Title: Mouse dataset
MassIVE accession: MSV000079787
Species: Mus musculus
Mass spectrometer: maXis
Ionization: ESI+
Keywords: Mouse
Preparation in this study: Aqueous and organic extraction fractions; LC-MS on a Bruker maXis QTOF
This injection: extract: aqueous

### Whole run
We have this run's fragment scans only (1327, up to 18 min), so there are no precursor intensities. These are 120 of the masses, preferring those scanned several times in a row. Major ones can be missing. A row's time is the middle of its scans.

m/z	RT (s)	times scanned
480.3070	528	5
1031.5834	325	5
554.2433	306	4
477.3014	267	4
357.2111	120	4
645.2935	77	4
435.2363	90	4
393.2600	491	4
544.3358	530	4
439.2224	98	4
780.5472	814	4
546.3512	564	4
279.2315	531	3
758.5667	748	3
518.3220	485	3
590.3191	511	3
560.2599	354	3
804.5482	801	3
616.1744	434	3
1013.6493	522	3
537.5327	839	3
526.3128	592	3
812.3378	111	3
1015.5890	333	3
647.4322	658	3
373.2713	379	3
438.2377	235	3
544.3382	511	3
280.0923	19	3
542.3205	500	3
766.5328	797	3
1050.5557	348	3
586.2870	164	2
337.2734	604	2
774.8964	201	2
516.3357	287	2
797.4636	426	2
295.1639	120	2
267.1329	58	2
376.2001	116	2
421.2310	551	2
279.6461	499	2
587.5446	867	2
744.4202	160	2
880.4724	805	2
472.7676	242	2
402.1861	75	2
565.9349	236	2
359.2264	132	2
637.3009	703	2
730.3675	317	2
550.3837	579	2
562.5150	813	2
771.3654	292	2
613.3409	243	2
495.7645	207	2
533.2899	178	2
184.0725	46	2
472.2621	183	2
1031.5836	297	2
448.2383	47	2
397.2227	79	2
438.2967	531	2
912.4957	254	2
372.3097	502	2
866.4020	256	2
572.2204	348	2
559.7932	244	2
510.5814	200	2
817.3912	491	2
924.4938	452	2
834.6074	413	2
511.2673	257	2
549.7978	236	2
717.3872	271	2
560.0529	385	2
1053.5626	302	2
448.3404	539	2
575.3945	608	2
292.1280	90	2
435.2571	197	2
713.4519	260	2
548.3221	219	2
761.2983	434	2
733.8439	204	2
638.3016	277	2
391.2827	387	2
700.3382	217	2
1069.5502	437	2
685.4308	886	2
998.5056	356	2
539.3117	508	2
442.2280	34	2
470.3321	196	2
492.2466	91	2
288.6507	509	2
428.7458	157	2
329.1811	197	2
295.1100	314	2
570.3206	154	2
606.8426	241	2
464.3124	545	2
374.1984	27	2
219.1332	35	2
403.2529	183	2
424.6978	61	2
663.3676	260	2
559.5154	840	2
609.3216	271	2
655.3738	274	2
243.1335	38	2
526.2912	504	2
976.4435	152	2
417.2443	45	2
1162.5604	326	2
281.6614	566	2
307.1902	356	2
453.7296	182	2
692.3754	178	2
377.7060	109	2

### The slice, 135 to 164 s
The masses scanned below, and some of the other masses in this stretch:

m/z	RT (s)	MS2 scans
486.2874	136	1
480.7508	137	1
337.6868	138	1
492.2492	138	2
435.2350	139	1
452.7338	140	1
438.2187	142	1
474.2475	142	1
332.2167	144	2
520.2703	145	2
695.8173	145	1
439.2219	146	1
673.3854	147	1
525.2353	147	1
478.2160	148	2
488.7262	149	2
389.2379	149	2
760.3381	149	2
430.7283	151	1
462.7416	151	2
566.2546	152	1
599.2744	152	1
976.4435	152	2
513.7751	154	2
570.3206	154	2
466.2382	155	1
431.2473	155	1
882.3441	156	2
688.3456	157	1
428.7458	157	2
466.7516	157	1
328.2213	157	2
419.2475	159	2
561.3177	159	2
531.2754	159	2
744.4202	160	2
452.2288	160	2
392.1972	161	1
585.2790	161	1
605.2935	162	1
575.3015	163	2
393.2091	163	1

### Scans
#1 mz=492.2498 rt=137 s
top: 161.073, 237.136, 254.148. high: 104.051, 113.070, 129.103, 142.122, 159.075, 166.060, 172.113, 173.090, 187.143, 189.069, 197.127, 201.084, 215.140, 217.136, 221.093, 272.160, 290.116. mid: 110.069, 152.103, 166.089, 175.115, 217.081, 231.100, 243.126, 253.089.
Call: Small ions: 172.113 C12H14N+. Formula: undetermined. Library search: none.

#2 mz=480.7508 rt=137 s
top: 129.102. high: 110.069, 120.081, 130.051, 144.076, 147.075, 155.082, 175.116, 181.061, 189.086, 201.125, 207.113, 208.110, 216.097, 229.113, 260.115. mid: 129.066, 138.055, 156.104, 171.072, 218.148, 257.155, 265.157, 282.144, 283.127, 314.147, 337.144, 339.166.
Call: Small ions: 147.075 C5H11N2O3+. Formula: undetermined. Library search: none.

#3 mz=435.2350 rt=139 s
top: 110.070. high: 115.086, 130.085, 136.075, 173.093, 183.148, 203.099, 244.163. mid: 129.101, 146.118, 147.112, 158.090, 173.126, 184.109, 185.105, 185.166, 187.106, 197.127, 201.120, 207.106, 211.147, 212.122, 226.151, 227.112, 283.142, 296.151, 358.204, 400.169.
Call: Small ions: 147.112 C6H15N2O2+, 146.118 C7H16NO2+, 115.086 C5H11N2O+. Formula: undetermined. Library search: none.

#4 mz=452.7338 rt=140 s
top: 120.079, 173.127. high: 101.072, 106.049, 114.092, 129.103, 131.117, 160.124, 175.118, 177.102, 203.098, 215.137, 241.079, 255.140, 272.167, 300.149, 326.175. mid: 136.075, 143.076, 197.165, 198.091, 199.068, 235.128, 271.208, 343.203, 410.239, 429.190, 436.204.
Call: Small ions: 106.049 C3H8NO3+, 101.072 C4H9N2O+. Formula: undetermined. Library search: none.

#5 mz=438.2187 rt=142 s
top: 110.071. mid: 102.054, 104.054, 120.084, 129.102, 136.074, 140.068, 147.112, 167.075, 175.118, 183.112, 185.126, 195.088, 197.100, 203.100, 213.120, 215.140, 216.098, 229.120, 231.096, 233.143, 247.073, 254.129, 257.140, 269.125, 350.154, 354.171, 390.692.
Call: Small ions: 147.112 C6H15N2O2+, 102.054 C4H8NO2+. Formula: undetermined. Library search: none.

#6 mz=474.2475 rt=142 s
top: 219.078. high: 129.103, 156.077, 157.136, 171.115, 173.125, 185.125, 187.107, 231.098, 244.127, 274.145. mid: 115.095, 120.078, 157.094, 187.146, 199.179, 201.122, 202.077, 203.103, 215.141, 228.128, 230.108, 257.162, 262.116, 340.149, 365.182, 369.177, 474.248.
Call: Formula: undetermined. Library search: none.

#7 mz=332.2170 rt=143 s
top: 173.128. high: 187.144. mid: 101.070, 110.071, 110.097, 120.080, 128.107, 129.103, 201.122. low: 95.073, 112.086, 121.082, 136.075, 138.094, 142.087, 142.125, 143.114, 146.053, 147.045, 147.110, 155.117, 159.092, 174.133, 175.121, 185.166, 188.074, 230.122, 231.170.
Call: Ion C15H30N3O5+, likely [M+H]+ of C15H29N3O5; structure open. Confidence 0.92.
Candidates for C15H29N3O5 [M+H]+, with the chance of each:
  0.19 Thr-Val-Ile, CCC(C)C(NC(=O)C(NC(=O)C(N)C(C)O)C(C)C)C(=O)O
  0.17 Thr-Val-Leu, CC(C)CC(NC(=O)C(NC(=O)C(N)C(C)O)C(C)C)C(=O)O
  0.64 something else
Fragment ions:
  101.070 C4H9N2O+
  110.071 C5H8N3+
  110.097 C7H12N+
  112.086 C5H10N3+
  128.107 C7H14NO+
  136.075 C8H10NO+
  142.087 C7H12NO2+
  155.117 C8H15N2O+
  159.092 C10H11N2+
  173.128 C8H17N2O2+
  185.166 C10H21N2O+
  187.144 C9H19N2O2+
  201.122 C9H17N2O3+
  231.170 C11H23N2O3+

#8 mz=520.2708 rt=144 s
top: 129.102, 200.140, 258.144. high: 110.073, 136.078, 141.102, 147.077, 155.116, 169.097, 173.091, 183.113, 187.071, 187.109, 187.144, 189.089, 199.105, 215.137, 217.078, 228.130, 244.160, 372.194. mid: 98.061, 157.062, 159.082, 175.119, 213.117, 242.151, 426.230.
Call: Small ions: 98.061 C5H8NO+. Formula: undetermined. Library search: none.

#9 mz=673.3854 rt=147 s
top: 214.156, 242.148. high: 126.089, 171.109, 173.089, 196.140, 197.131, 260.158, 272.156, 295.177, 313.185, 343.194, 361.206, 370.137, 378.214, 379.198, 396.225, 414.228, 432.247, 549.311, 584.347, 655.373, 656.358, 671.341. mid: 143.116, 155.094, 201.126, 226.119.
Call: Precursor loses NH3 to 656.358, H2O to 655.373. Formula: undetermined. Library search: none.

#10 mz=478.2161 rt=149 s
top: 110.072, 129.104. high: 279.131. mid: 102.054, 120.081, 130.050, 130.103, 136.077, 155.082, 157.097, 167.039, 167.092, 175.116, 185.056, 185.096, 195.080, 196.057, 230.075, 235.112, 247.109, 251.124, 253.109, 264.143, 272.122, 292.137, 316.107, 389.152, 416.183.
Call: Small ions: 102.054 C4H8NO2+. Formula: undetermined. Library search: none.

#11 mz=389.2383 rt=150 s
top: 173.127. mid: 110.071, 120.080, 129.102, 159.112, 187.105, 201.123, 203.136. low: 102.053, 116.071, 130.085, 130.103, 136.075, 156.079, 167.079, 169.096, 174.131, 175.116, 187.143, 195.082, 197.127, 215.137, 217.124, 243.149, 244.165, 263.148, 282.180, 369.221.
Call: Tentative composition C17H33N4O6+. This spectrum alone may not be enough to confirm it. Confidence 0.66.
Fragment ions:
  110.071 C5H8N3+
  116.071 C5H10NO2+
  130.085 C6H12NO2+
  136.075 C8H10NO+
  156.079 C11H10N+
  159.112 C7H15N2O2+
  169.096 C8H13N2O2+
  173.127 C8H17N2O2+
  187.143 C9H19N2O2+
  197.127 C10H17N2O2+
  201.123 C9H17N2O3+
  215.137 C10H19N2O3+
  217.124 C14H17O2+
  243.149 C15H19N2O+
  244.165 C11H22N3O3+
  263.148 C12H23O6+
  282.180 C14H24N3O3+

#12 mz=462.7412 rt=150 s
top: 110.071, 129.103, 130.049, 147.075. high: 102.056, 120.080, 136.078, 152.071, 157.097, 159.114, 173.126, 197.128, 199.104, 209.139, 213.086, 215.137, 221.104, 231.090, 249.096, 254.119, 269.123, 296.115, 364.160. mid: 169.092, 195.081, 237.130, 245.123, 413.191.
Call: Small ions: 147.075 C5H11N2O3+, 102.056 C4H8NO2+. Formula: undetermined. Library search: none.

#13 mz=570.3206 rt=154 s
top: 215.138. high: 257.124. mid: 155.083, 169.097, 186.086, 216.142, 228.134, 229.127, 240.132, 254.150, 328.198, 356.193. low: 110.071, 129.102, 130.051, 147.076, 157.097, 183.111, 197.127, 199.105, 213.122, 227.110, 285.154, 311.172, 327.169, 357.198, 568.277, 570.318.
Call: Ion C25H44N7O8+, likely [M+H]+ of C25H43N7O8; structure open. Confidence 0.71.
Fragment ions:
  110.071 C5H8N3+
  130.051 C5H8NO3+
  147.076 C5H11N2O3+
  157.097 C7H13N2O2+
  169.097 C8H13N2O2+
  186.086 C7H12N3O3+
  197.127 C10H17N2O2+
  213.122 C10H17N2O3+
  215.138 C10H19N2O3+
  228.134 C10H18N3O3+
  254.150 C12H20N3O3+
  356.193 C15H26N5O5+
  570.318 C25H44N7O8+ (precursor)

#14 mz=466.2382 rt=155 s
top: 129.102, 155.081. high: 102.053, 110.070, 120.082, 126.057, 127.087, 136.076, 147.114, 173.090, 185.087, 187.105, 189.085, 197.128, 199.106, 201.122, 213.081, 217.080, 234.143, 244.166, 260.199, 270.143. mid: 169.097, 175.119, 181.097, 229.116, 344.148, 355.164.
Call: Formula: undetermined. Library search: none.

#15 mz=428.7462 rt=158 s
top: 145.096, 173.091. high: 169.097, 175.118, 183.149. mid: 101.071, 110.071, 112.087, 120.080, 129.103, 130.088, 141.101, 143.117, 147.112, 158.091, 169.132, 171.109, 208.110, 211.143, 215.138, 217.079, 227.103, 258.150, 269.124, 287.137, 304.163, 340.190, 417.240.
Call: Small ions: 101.071 C4H9N2O+. Formula: undetermined. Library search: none.

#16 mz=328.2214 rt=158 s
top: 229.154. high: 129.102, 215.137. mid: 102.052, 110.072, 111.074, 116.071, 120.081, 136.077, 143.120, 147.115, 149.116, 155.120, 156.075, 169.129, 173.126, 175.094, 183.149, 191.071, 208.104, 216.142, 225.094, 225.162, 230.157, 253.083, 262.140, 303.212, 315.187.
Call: Ion C16H30N3O4+, likely [M+H]+ of C16H29N3O4; structure open. A better scan would help confirm this. Confidence 0.88.
Candidates for C16H29N3O4 [M+H]+, with the chance of each:
  0.23 Ile-Pro-Val, CCC(C)C(N)C(=O)N1CCCC1C(=O)NC(C(=O)O)C(C)C
  0.11 Leu-Pro-Val, CC(C)CC(N)C(=O)N1CCCC1C(=O)NC(C(=O)O)C(C)C
  0.06 Diprotin B, CC(C)CC(NC(=O)C1CCCN1C(=O)C(N)C(C)C)C(=O)O
  0.05 CCC(C)C(NC(=O)C1CCCN1C(=O)C(N)C(C)C)C(=O)O
  0.55 something else
Fragment ions:
  110.072 C5H8N3+
  116.071 C5H10NO2+
  136.077 C8H10NO+
  149.116 C7H17O3+
  156.075 C6H10N3O2+
  183.149 C10H19N2O+
  215.137 C10H19N2O3+
  229.154 C11H21N2O3+

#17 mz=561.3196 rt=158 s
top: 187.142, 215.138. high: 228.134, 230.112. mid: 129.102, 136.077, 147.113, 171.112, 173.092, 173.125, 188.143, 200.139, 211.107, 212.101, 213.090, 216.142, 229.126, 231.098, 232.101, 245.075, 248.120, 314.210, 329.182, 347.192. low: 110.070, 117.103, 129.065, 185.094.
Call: Small ions: 117.103 C5H13N2O+. Formula: undetermined. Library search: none.

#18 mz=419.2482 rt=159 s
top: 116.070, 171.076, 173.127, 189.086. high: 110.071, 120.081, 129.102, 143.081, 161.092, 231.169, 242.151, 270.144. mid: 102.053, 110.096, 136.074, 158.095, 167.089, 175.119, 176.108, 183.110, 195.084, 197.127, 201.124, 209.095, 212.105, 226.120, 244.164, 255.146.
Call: Tentatively CC(C)CC(NC(=O)C(NC(=O)C(NC(=O)C(N)CO)C(C)O)C(C)C)C(=O)O or a related isomer (C18H34N4O7, [M+H]+). A better scan would help confirm this. Confidence 0.50.
Candidates for C18H34N4O7 [M+H]+, with the chance of each:
  0.18 CC(C)CC(NC(=O)C(NC(=O)C(NC(=O)C(N)CO)C(C)O)C(C)C)C(=O)O
  0.03 CCC(C)C(NC(=O)C(NC(=O)C(NC(=O)C(N)CO)C(C)O)C(C)C)C(=O)O (in silico)
  0.79 something else
Fragment ions:
  110.071 C5H8N3+
  110.096 C7H12N+
  116.070 C5H10NO2+
  143.081 C6H11N2O2+
  158.095 C11H12N+
  161.092 C6H13N2O3+
  171.076 C7H11N2O3+
  173.127 C8H17N2O2+
  175.119 C6H15N4O2+
  176.108 C11H14NO+
  189.086 C7H13N2O4+
  197.127 C10H17N2O2+
  201.124 C9H17N2O3+
  209.095 C15H13O+
  231.169 C11H23N2O3+
  242.151 C11H20N3O3+
  244.164 C11H22N3O3+
  270.144 C12H20N3O4+

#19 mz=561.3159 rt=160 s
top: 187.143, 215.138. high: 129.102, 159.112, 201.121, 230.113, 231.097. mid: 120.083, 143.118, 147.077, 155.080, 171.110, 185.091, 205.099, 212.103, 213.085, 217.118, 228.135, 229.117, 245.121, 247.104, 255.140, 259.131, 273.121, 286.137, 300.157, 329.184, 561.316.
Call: Ranked ion formulas (unconfirmed): C30H45N2O8+ 0.08. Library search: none.

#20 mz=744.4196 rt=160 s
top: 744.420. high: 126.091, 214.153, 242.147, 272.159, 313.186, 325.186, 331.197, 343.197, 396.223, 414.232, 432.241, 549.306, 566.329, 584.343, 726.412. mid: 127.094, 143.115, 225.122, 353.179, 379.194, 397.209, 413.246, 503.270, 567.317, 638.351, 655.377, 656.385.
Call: Precursor loses H2O to 726.412. Ranked ion formulas (unconfirmed): C43H58N3O8+ 0.10. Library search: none.

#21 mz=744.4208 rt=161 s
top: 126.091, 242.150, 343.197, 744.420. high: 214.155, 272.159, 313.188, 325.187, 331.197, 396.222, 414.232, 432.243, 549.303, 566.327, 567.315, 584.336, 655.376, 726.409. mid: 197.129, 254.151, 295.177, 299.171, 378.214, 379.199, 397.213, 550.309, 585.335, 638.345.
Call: Precursor loses H2O to 726.409. Ranked ion formulas (unconfirmed): C41H63NO9P+ 0.38; C37H62NO14+ 0.10. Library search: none.

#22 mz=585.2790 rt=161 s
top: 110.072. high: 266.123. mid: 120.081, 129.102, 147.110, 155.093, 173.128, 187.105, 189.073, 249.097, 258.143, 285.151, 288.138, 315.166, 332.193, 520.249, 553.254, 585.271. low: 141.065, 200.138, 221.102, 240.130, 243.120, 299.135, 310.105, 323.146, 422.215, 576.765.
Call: Precursor loses CH4O to 553.254. Formula: undetermined. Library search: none.

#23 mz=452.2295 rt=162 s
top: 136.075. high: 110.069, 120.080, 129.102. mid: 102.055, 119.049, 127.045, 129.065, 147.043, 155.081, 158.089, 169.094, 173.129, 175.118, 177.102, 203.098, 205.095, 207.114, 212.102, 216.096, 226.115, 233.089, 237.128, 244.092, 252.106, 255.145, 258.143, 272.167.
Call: Precursor loses C6H12O6 to 272.167. Small ions: 102.055 C4H8NO2+. Formula: undetermined. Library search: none.

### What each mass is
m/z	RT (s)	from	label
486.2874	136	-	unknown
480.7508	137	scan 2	unknown
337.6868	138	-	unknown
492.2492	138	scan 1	unknown
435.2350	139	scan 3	unknown
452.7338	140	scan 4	unknown
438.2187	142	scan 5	unknown
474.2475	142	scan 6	unknown
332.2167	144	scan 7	probably C15H29N3O5 [M+H]+
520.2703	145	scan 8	unknown
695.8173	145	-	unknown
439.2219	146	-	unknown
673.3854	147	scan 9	unknown
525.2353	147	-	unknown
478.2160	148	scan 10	unknown
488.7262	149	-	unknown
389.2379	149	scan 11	tentatively C17H33N4O6+
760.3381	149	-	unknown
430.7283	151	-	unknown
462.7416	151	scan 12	unknown
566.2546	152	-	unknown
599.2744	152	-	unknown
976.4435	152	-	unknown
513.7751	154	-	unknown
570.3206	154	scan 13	probably C25H43N7O8 [M+H]+
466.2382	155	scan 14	unknown
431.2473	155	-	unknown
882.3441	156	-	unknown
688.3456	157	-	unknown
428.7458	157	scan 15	unknown
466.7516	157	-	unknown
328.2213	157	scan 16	probably C16H29N3O4 [M+H]+
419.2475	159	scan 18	tentatively CC(C)CC(NC(=O)C(NC(=O)C(NC(=O)C(N)CO)C(C)O)C(C)C)C(=O)O or an isomer, C18H34N4O7 [M+H]+
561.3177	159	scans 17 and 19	unknown
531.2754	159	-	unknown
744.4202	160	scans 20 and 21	unknown
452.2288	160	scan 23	unknown
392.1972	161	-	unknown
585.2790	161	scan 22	unknown
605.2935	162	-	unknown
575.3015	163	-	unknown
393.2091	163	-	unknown